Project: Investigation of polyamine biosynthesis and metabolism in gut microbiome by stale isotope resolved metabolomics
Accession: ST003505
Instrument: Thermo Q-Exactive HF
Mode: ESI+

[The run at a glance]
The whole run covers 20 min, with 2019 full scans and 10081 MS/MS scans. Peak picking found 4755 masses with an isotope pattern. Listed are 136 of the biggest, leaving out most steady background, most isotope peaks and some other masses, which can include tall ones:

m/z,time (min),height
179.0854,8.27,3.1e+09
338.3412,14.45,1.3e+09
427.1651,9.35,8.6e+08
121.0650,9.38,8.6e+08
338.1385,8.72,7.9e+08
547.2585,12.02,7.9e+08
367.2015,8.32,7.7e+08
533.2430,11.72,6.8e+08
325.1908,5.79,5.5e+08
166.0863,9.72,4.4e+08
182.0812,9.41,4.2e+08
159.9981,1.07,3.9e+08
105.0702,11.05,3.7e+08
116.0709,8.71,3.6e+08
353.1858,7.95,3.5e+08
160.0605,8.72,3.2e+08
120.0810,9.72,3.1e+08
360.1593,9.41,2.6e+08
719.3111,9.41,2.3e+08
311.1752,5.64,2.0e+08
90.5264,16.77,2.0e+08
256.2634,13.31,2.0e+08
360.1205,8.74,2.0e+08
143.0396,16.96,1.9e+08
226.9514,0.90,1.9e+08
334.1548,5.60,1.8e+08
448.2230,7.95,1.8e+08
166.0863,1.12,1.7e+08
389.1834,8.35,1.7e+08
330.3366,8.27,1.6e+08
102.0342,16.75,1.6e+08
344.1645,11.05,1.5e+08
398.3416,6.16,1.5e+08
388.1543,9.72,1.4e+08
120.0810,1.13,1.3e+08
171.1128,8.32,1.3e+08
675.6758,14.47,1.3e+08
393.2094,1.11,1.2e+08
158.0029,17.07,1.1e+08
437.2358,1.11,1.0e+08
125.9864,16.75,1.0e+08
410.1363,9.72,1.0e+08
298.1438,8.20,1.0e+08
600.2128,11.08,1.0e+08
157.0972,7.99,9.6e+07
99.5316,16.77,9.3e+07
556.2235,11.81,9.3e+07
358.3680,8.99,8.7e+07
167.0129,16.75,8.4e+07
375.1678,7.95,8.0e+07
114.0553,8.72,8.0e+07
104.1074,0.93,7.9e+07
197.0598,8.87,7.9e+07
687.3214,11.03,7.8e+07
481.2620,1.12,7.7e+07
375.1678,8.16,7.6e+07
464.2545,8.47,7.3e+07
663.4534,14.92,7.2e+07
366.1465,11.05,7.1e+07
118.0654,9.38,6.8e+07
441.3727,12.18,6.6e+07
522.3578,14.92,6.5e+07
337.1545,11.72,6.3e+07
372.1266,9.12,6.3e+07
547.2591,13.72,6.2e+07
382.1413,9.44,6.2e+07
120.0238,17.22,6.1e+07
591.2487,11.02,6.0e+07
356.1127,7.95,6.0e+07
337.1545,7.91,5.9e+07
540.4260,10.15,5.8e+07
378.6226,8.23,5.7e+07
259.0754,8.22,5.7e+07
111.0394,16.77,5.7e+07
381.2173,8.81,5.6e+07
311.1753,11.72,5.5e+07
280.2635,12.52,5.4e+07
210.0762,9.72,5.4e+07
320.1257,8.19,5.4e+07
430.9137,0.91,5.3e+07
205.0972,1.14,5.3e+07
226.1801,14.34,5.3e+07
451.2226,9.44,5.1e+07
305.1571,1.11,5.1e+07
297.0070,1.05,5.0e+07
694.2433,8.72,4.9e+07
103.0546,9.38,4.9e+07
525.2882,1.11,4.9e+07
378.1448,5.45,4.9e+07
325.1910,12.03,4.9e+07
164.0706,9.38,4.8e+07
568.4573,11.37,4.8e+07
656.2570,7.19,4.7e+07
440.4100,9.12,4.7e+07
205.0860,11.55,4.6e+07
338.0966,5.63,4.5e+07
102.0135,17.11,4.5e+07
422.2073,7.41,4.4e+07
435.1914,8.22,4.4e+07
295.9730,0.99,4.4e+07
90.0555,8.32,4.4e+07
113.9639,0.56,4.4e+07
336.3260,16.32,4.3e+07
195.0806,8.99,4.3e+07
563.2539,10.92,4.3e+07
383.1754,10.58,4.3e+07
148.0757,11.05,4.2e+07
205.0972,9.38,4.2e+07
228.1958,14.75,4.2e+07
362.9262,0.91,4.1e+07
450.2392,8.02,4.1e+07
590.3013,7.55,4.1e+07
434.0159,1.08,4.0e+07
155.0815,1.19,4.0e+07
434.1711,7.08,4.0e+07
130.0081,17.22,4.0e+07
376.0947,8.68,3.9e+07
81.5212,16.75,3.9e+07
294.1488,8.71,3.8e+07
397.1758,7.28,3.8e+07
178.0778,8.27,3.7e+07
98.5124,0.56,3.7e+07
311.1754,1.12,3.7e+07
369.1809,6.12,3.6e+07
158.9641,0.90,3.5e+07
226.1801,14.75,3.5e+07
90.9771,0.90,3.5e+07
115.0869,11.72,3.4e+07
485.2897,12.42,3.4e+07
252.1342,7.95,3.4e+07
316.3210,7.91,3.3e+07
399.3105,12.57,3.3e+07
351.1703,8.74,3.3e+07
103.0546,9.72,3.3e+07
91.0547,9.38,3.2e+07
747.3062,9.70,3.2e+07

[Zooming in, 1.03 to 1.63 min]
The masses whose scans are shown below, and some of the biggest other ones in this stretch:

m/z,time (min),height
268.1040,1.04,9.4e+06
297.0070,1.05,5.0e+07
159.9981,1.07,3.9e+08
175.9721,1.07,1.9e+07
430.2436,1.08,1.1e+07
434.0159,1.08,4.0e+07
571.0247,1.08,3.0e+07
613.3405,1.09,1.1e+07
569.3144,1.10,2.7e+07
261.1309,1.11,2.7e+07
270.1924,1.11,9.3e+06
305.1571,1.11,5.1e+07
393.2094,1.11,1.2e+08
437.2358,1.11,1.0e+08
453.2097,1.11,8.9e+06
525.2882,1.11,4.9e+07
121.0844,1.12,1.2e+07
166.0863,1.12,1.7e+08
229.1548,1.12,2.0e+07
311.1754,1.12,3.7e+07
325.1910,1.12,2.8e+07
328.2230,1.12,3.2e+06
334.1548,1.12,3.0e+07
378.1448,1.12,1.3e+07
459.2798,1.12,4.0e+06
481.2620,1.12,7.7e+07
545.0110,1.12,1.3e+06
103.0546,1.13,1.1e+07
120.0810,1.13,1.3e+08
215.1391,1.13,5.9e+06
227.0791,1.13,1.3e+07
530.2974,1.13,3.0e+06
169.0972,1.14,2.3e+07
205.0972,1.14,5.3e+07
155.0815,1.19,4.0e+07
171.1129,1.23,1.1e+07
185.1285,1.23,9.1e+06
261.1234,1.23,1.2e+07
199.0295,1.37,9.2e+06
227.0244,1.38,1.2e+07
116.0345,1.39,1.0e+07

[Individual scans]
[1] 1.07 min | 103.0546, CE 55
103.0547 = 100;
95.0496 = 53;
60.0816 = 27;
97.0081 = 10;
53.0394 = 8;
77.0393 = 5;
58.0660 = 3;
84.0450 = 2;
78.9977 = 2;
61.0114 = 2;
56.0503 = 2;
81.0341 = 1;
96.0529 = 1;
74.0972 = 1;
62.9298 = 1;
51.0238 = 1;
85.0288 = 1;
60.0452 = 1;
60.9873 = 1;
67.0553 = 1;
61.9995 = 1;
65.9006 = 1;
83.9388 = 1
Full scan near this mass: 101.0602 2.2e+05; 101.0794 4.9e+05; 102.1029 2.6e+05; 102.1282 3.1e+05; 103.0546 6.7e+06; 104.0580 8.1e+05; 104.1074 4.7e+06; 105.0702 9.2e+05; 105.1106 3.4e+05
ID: Best ion formula, uncertain: C8H7+. Another ion of the same compound would help confirm this.

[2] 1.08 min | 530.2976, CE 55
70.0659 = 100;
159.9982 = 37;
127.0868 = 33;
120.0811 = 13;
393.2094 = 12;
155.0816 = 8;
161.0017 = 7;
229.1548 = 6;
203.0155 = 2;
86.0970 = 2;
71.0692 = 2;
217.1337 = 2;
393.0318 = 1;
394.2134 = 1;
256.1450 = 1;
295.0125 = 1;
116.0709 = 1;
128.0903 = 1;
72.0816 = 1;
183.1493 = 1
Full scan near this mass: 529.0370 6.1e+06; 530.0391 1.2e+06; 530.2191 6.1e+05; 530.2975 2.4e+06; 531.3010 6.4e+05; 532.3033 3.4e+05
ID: Ion C27H40N5O6+, likely [M+H]+ of C27H39N5O6; structure open. (p = 0.91). Class: Polypeptides. This scan alone may not settle the call.
Candidates for C27H39N5O6 [M+H]+, with the chance of each: CC(C)CC(NC(=O)C1CCCN1C(=O)C(Cc1ccccc1)NC(=O)C1CCCN1C(=O)CN)C(=O)O, p=0.23 | CCC(C)C(NC(=O)C1CCCN1C(=O)C(Cc1ccccc1)NC(=O)C1CCCN1C(=O)CN)C(=O)O, p=0.19 | not listed, p=0.58
Annotated peaks: m/z 70.0659 C4H8N+ | m/z 120.0811 C8H10N+ | m/z 127.0868 C6H11N2O+ | m/z 155.0816 C7H11N2O2+ | m/z 229.1548 C11H21N2O3+

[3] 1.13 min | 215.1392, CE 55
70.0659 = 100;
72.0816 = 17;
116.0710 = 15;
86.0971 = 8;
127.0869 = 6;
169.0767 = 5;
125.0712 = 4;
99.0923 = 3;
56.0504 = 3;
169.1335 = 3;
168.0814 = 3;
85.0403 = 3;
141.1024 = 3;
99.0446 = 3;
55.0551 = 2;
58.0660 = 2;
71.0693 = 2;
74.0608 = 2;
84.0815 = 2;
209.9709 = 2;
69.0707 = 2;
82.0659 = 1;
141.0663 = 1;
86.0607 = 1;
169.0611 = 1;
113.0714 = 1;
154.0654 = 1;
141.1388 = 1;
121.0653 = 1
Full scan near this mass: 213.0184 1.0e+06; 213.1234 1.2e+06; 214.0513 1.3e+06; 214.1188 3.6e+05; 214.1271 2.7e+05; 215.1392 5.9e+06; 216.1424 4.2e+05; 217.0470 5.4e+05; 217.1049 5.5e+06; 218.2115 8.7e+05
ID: Ion C10H19N2O3+, likely [M+H]+ of C10H18N2O3; structure open. (p = 0.92).
Annotated peaks: m/z 70.0659 C4H8N+ | m/z 72.0816 C4H10N+ | m/z 86.0971 C5H12N+ | m/z 116.0710 C5H10NO2+ (C5H9NO lost) | m/z 125.0712 C6H9N2O+ (C4H10O2 lost) | m/z 127.0869 C6H11N2O+ (C4H8O2 lost)

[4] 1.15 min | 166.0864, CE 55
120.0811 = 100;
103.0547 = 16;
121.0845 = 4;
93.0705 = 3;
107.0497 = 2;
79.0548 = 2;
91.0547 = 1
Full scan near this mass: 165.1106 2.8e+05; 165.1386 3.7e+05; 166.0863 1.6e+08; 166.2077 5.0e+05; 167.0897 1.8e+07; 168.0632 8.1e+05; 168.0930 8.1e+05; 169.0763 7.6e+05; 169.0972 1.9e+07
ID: [M+H]+, C9H11NO2, NC(Cc1ccccc1)C(=O)O, Phenylalanine [level 2].
Annotated peaks: m/z 79.0548 C6H7+ (C3H5NO2 lost) | m/z 91.0547 C7H7+ (C2H5NO2 lost) | m/z 93.0705 C7H9+ (C2H3NO2 lost) | m/z 103.0547 C8H7+ (CH5NO2 lost) | m/z 107.0497 C7H7O+ (C2H5NO lost) | m/z 120.0811 C8H10N+ (CH2O2 lost)

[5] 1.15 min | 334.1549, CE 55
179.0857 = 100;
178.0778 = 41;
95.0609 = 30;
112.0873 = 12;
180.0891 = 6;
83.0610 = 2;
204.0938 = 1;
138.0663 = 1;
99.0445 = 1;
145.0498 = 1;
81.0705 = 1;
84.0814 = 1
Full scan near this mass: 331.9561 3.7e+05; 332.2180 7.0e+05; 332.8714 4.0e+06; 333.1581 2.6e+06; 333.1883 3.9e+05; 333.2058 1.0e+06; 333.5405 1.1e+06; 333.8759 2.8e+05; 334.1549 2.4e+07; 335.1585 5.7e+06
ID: Ion C20H20N3O2+, likely [M+H]+ of C20H19N3O2; structure open. (p = 0.99).
Annotated peaks: m/z 95.0609 C5H7N2+ | m/z 112.0873 C5H10N3+ | m/z 178.0778 C14H10+• | m/z 179.0857 C14H11+

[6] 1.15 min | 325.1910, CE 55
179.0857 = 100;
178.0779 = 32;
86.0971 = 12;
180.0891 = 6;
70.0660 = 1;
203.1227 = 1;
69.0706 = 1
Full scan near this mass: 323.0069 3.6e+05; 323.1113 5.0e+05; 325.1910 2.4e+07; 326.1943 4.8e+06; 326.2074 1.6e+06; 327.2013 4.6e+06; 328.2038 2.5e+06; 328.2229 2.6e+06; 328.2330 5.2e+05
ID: Ion formula C20H25N2O2+; adduct and structure open. (p = 1.00). Class: Fluorenes.
Annotated peaks: m/z 86.0971 C5H12N+ | m/z 178.0779 C14H10+• | m/z 179.0857 C14H11+

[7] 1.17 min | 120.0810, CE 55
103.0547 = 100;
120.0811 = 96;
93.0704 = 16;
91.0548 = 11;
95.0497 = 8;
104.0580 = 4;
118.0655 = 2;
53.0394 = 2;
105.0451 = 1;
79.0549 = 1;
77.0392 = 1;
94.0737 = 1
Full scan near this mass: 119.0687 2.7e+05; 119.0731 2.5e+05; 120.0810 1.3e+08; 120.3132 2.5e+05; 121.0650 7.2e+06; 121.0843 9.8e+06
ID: Comes out with scan 4, whose fragments include this mass, so it may be a piece formed before the scan. From this scan alone: Ion formula C8H10N+; adduct and structure open. Possibly formed in the source. (p = 1.00).
Annotated peaks: m/z 91.0548 C7H7+ (CH3N lost) | m/z 93.0704 C7H9+ (HCN lost) | m/z 103.0547 C8H7+ (NH3 lost) | m/z 120.0811 precursor

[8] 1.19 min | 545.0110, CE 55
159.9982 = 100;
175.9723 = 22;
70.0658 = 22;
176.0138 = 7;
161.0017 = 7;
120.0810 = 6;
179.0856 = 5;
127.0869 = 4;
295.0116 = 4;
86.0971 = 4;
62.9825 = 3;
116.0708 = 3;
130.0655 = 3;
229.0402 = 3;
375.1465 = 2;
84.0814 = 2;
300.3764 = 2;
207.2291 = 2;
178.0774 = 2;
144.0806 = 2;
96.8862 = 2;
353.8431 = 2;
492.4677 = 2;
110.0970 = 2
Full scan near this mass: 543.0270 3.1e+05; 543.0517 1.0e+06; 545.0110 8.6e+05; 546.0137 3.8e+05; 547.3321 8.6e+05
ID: Fragments with one fitting formula: 120.0810 C8H10N+, 70.0658 C4H8N+.

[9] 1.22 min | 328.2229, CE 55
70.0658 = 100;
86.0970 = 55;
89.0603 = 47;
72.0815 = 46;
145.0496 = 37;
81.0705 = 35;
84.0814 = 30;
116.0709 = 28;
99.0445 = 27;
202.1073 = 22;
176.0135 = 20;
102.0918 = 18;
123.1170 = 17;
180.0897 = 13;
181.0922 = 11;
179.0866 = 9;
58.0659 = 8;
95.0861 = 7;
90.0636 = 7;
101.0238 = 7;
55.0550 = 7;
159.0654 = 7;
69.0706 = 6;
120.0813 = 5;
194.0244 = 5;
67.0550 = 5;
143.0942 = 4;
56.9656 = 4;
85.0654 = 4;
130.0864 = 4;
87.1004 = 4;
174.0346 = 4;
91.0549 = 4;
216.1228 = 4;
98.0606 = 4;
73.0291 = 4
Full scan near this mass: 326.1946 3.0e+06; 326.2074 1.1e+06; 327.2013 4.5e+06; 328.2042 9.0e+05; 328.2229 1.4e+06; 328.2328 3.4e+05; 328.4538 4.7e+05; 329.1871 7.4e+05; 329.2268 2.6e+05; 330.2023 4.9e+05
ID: Best ion formula, uncertain: C16H30N3O4+. (p = 0.90) The spectrum may be mixed.
Candidates for C16H29N3O4 [M+H]+, with the chance of each: Leu-Val-Pro, CC(C)CC(N)C(=O)NC(C(=O)N1CCCC1C(=O)O)C(C)C, p=0.14 | Val-Ile-Pro, CCC(C)C(NC(=O)C(N)C(C)C)C(=O)N1CCCC1C(=O)O, p=0.07 | Ile-Val-Pro, CCC(C)C(N)C(=O)NC(C(=O)N1CCCC1C(=O)O)C(C)C, p=0.07 | not listed, p=0.72
Annotated peaks: m/z 55.0550 C4H7+ | m/z 58.0659 C3H8N+ | m/z 67.0550 C5H7+ | m/z 69.0706 C5H9+ | m/z 70.0658 C4H8N+ | m/z 72.0815 C4H10N+ | m/z 81.0705 C6H9+ | m/z 84.0814 C5H10N+ | m/z 85.0654 C5H9O+ | m/z 86.0970 C5H12N+ | m/z 95.0861 C7H11+ | m/z 99.0445 C5H7O2+ | m/z 101.0238 C4H5O3+ | m/z 102.0918 C5H12NO+ | m/z 116.0709 C5H10NO2+ | m/z 120.0813 C8H10N+ | m/z 123.1170 C9H15+ | m/z 130.0864 C6H12NO2+ | m/z 145.0496 C6H9O4+ | m/z 159.0654 C7H11O4+ | m/z 179.0866 C14H11+ | m/z 180.0897 C9H12N2O2+• | m/z 202.1073 C9H16NO4+

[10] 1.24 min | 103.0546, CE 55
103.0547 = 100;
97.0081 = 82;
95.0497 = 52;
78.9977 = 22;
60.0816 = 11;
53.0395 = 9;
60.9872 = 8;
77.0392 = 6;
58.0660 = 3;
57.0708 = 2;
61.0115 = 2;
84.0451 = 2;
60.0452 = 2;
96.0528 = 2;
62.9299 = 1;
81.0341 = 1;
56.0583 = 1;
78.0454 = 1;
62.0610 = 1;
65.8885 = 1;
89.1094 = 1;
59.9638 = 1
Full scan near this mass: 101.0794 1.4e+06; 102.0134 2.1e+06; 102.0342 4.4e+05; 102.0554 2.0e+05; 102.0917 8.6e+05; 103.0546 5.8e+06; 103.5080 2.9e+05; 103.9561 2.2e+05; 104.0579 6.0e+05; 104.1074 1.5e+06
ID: Elutes with scan 4, whose fragments include this mass, so it may be a piece broken off in the ion source. Without that clue: Best ion formula, uncertain: C8H7+. The call may need more than this one scan. Much of the strong signal is not assigned to this ion.

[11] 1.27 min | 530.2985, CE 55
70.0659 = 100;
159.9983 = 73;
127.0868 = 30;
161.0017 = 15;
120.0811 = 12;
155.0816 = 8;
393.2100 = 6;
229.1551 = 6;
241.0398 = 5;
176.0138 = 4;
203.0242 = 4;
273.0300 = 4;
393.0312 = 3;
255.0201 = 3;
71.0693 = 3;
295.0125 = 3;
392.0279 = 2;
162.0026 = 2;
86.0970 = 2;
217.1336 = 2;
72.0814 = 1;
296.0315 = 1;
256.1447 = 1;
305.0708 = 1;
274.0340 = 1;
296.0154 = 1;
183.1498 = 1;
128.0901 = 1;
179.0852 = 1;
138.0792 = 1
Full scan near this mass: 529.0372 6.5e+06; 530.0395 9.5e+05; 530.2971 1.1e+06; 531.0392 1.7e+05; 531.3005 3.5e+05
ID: Ion C27H40N5O6+, likely [M+H]+ of C27H39N5O6; structure open. (p = 0.91) Class: Polypeptides. This scan alone may not settle the call. The spectrum may be mixed.
Candidates for C27H39N5O6 [M+H]+, with the chance of each: CC(C)CC(NC(=O)C1CCCN1C(=O)C(Cc1ccccc1)NC(=O)C1CCCN1C(=O)CN)C(=O)O, p=0.23 | CCC(C)C(NC(=O)C1CCCN1C(=O)C(Cc1ccccc1)NC(=O)C1CCCN1C(=O)CN)C(=O)O, p=0.19 | not listed, p=0.58
Annotated peaks: m/z 70.0659 C4H8N+ | m/z 120.0811 C8H10N+ | m/z 127.0868 C6H11N2O+ | m/z 155.0816 C7H11N2O2+ | m/z 229.1551 C11H21N2O3+

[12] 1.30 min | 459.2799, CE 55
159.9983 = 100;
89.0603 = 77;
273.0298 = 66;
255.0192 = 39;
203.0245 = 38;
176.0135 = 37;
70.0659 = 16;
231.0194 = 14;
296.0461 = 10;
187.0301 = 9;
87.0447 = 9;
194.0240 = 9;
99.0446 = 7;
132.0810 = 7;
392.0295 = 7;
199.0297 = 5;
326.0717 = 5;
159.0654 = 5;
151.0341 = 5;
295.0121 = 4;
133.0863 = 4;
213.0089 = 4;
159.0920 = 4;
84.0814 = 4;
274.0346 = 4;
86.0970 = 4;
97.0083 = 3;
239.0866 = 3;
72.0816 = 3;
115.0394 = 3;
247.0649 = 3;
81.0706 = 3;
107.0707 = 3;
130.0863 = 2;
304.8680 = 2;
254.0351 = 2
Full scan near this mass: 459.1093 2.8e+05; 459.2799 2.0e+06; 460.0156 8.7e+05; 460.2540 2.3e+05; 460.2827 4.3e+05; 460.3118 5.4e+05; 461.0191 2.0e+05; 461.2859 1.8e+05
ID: Fragments with one fitting formula: 132.0810 C9H10N+, 99.0446 C5H7O2+, 89.0603 C4H9O2+, 87.0447 C4H7O2+.

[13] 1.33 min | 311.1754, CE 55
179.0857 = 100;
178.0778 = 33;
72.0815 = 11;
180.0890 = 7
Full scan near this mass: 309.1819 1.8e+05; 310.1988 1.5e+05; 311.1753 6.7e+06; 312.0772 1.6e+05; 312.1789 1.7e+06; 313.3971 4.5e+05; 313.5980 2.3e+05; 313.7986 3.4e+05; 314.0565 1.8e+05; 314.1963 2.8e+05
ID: [M+H]+ of C19H22N2O2; a weak lead is NCCCCNC(=O)OCC1c2ccccc2-c2ccccc21 or something close to it. (p = 0.52).
Candidates for C19H22N2O2 [M+H]+, with the chance of each: NCCCCNC(=O)OCC1c2ccccc2-c2ccccc21, p=0.46 | not listed, p=0.54
Annotated peaks: m/z 72.0815 C4H10N+ | m/z 178.0778 C14H10+• | m/z 179.0857 C14H11+

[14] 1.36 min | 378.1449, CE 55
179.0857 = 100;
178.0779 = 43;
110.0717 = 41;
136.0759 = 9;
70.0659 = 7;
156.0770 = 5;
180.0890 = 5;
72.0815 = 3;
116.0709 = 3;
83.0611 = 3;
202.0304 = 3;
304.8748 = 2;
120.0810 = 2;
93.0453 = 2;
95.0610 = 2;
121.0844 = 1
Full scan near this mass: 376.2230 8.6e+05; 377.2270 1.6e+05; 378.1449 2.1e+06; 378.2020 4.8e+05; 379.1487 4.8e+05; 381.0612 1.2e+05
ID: [M+H]+ of C21H19N3O4; a weak lead is O=C(NC(Cc1cnc[nH]1)C(=O)O)OCC1c2ccccc2-c2ccccc21 or something close to it. (p = 0.52).
Candidates for C21H19N3O4 [M+H]+, with the chance of each: O=C(NC(Cc1cnc[nH]1)C(=O)O)OCC1c2ccccc2-c2ccccc21, p=0.35 | NC(Cc1cnc[nH]1)(C(=O)O)C(=O)OCC1c2ccccc2-c2ccccc21, p=0.04 | O=C(NC(Cc1ccn[nH]1)C(=O)O)OCC1c2ccccc2-c2ccccc21, p=0.04 | O=C(NC(Cn1cccn1)C(=O)O)OCC1c2ccccc2-c2ccccc21, p=0.03 | not listed, p=0.54
Annotated peaks: m/z 70.0659 C4H8N+ | m/z 110.0717 C5H8N3+ | m/z 136.0759 C8H10NO+ | m/z 156.0770 C6H10N3O2+ | m/z 178.0779 C14H10+• | m/z 179.0857 C14H11+

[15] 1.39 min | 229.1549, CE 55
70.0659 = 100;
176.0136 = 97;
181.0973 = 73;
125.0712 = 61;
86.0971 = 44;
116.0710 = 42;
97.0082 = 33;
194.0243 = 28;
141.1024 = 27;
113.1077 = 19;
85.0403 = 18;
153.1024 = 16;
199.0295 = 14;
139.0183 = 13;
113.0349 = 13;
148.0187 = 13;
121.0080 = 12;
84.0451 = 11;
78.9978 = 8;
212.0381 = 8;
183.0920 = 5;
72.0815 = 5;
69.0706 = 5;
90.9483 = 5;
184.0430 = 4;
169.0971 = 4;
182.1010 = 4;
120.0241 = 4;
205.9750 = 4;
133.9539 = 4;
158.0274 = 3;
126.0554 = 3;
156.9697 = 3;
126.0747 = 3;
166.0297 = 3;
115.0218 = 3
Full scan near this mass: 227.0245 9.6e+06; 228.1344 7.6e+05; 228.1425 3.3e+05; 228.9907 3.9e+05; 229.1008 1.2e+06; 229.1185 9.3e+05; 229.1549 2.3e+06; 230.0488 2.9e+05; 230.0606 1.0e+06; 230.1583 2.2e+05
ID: Ion formula C11H21N2O3+; adduct and structure open. This scan alone may not settle the call. (p = 0.93) The spectrum may be mixed.
Annotated peaks: m/z 69.0706 C5H9+ | m/z 70.0659 C4H8N+ | m/z 72.0815 C4H10N+ | m/z 84.0451 C4H6NO+ | m/z 85.0403 C3H5N2O+ | m/z 86.0971 C5H12N+ | m/z 113.0349 C4H5N2O2+ | m/z 113.1077 C6H13N2+ | m/z 116.0710 C5H10NO2+ | m/z 125.0712 C6H9N2O+ | m/z 141.1024 C7H13N2O+ (C4H8O2 lost) | m/z 153.1024 C8H13N2O+ (C3H8O2 lost) | m/z 169.0971 C8H13N2O2+ (C3H8O lost) | m/z 181.0973 C9H13N2O2+

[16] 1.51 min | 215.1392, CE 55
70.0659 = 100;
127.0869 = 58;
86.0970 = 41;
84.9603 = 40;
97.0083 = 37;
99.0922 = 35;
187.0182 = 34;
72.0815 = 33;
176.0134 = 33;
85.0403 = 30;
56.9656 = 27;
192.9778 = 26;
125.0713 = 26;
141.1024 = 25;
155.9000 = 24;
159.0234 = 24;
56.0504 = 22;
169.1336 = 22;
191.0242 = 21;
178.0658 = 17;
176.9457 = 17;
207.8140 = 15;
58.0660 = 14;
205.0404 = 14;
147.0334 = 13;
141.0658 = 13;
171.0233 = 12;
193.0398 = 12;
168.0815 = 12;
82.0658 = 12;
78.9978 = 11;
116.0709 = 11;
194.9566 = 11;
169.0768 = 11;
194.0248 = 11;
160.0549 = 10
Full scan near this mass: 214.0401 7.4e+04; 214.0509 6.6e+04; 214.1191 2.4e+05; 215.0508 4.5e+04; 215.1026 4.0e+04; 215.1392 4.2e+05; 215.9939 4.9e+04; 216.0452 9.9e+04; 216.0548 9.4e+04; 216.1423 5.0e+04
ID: Best ion formula, uncertain: C10H19N2O3+. Much of the strong signal is not assigned to this ion.

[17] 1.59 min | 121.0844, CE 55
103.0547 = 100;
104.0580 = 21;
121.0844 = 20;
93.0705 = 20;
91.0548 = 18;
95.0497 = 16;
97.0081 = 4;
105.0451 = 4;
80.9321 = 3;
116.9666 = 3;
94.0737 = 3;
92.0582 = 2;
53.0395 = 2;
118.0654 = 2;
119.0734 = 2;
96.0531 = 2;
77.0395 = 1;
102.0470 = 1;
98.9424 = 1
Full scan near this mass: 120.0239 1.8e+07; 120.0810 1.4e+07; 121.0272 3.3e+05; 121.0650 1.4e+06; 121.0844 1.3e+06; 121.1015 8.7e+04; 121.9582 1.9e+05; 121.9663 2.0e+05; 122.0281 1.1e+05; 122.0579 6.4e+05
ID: Ion formula C8H10N+; adduct and structure open. What was isolated is the M+1 isotope of that ion. (p = 0.96) The spectrum may be mixed.

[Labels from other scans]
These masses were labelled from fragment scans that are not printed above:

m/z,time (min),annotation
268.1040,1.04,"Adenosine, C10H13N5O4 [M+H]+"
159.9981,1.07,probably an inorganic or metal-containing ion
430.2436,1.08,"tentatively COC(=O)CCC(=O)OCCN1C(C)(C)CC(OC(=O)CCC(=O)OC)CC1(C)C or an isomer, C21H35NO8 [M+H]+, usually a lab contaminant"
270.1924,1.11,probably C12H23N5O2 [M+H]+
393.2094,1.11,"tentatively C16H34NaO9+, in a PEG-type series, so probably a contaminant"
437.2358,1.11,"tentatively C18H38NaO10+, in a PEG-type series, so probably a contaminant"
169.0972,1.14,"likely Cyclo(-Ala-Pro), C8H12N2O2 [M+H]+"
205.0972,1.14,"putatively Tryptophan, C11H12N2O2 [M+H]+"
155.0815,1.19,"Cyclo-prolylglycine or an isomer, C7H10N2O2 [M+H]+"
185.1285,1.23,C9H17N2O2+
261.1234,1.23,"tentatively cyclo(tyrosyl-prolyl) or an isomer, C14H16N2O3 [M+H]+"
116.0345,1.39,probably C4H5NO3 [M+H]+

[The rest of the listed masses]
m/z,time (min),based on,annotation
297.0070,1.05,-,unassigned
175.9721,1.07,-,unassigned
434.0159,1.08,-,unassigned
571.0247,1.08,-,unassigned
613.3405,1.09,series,"likely a PEG-type polymer or detergent, one of a series 44.026 Da apart in neutral mass"
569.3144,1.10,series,"likely a PEG-type polymer or detergent, one of a series 44.026 Da apart in neutral mass"
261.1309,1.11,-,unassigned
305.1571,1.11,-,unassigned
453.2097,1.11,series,"likely a PEG-type polymer or detergent, one of a series 44.026 Da apart in neutral mass"
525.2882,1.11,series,"likely a PEG-type polymer or detergent, one of a series 44.026 Da apart in neutral mass"
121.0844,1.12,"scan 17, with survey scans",probably an isotope peak of 120.0810
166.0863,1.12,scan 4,"putatively Phenylalanine, C9H11NO2 [M+H]+"
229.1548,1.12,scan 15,probably C11H21N2O3+ (the spectrum may be mixed)
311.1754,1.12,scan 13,"tentatively NCCCCNC(=O)OCC1c2ccccc2-c2ccccc21 or an isomer, C19H22N2O2 [M+H]+"
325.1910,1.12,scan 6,C20H25N2O2+
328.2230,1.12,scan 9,tentatively C16H30N3O4+ (the spectrum may be mixed)
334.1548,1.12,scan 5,probably C20H19N3O2 [M+H]+
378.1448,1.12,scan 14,"tentatively O=C(NC(Cc1cnc[nH]1)C(=O)O)OCC1c2ccccc2-c2ccccc21 or an isomer, C21H19N3O4 [M+H]+"
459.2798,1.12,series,"likely a PEG-type polymer or detergent, one of a series 44.026 Da apart in neutral mass"
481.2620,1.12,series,"likely a PEG-type polymer or detergent, one of a series 44.026 Da apart in neutral mass"
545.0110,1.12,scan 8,unassigned
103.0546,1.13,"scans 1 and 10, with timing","C8H7+, probably an in-source fragment of the molecule that gives 166.0863 (putatively Phenylalanine)"
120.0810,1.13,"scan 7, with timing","C8H10N+, probably an in-source fragment of the molecule that gives 166.0863 (putatively Phenylalanine)"
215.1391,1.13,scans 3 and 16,probably C10H18N2O3 [M+H]+
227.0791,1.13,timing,probably [M+Na]+ of the molecule that gives 205.0972 (putatively Tryptophan)
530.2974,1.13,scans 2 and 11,probably C27H39N5O6 [M+H]+
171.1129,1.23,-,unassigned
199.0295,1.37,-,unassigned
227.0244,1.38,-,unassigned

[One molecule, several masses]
- At 1.12 min, 3 masses probably come from one molecule, putatively Phenylalanine (C9H11NO2): 166.0863 [M+H]+, 103.0546 fragment and 120.0810 fragment.
- At 1.14 min, 2 masses probably come from one molecule, putatively Tryptophan (C11H12N2O2): 205.0972 [M+H]+ and 227.0791 [M+Na]+.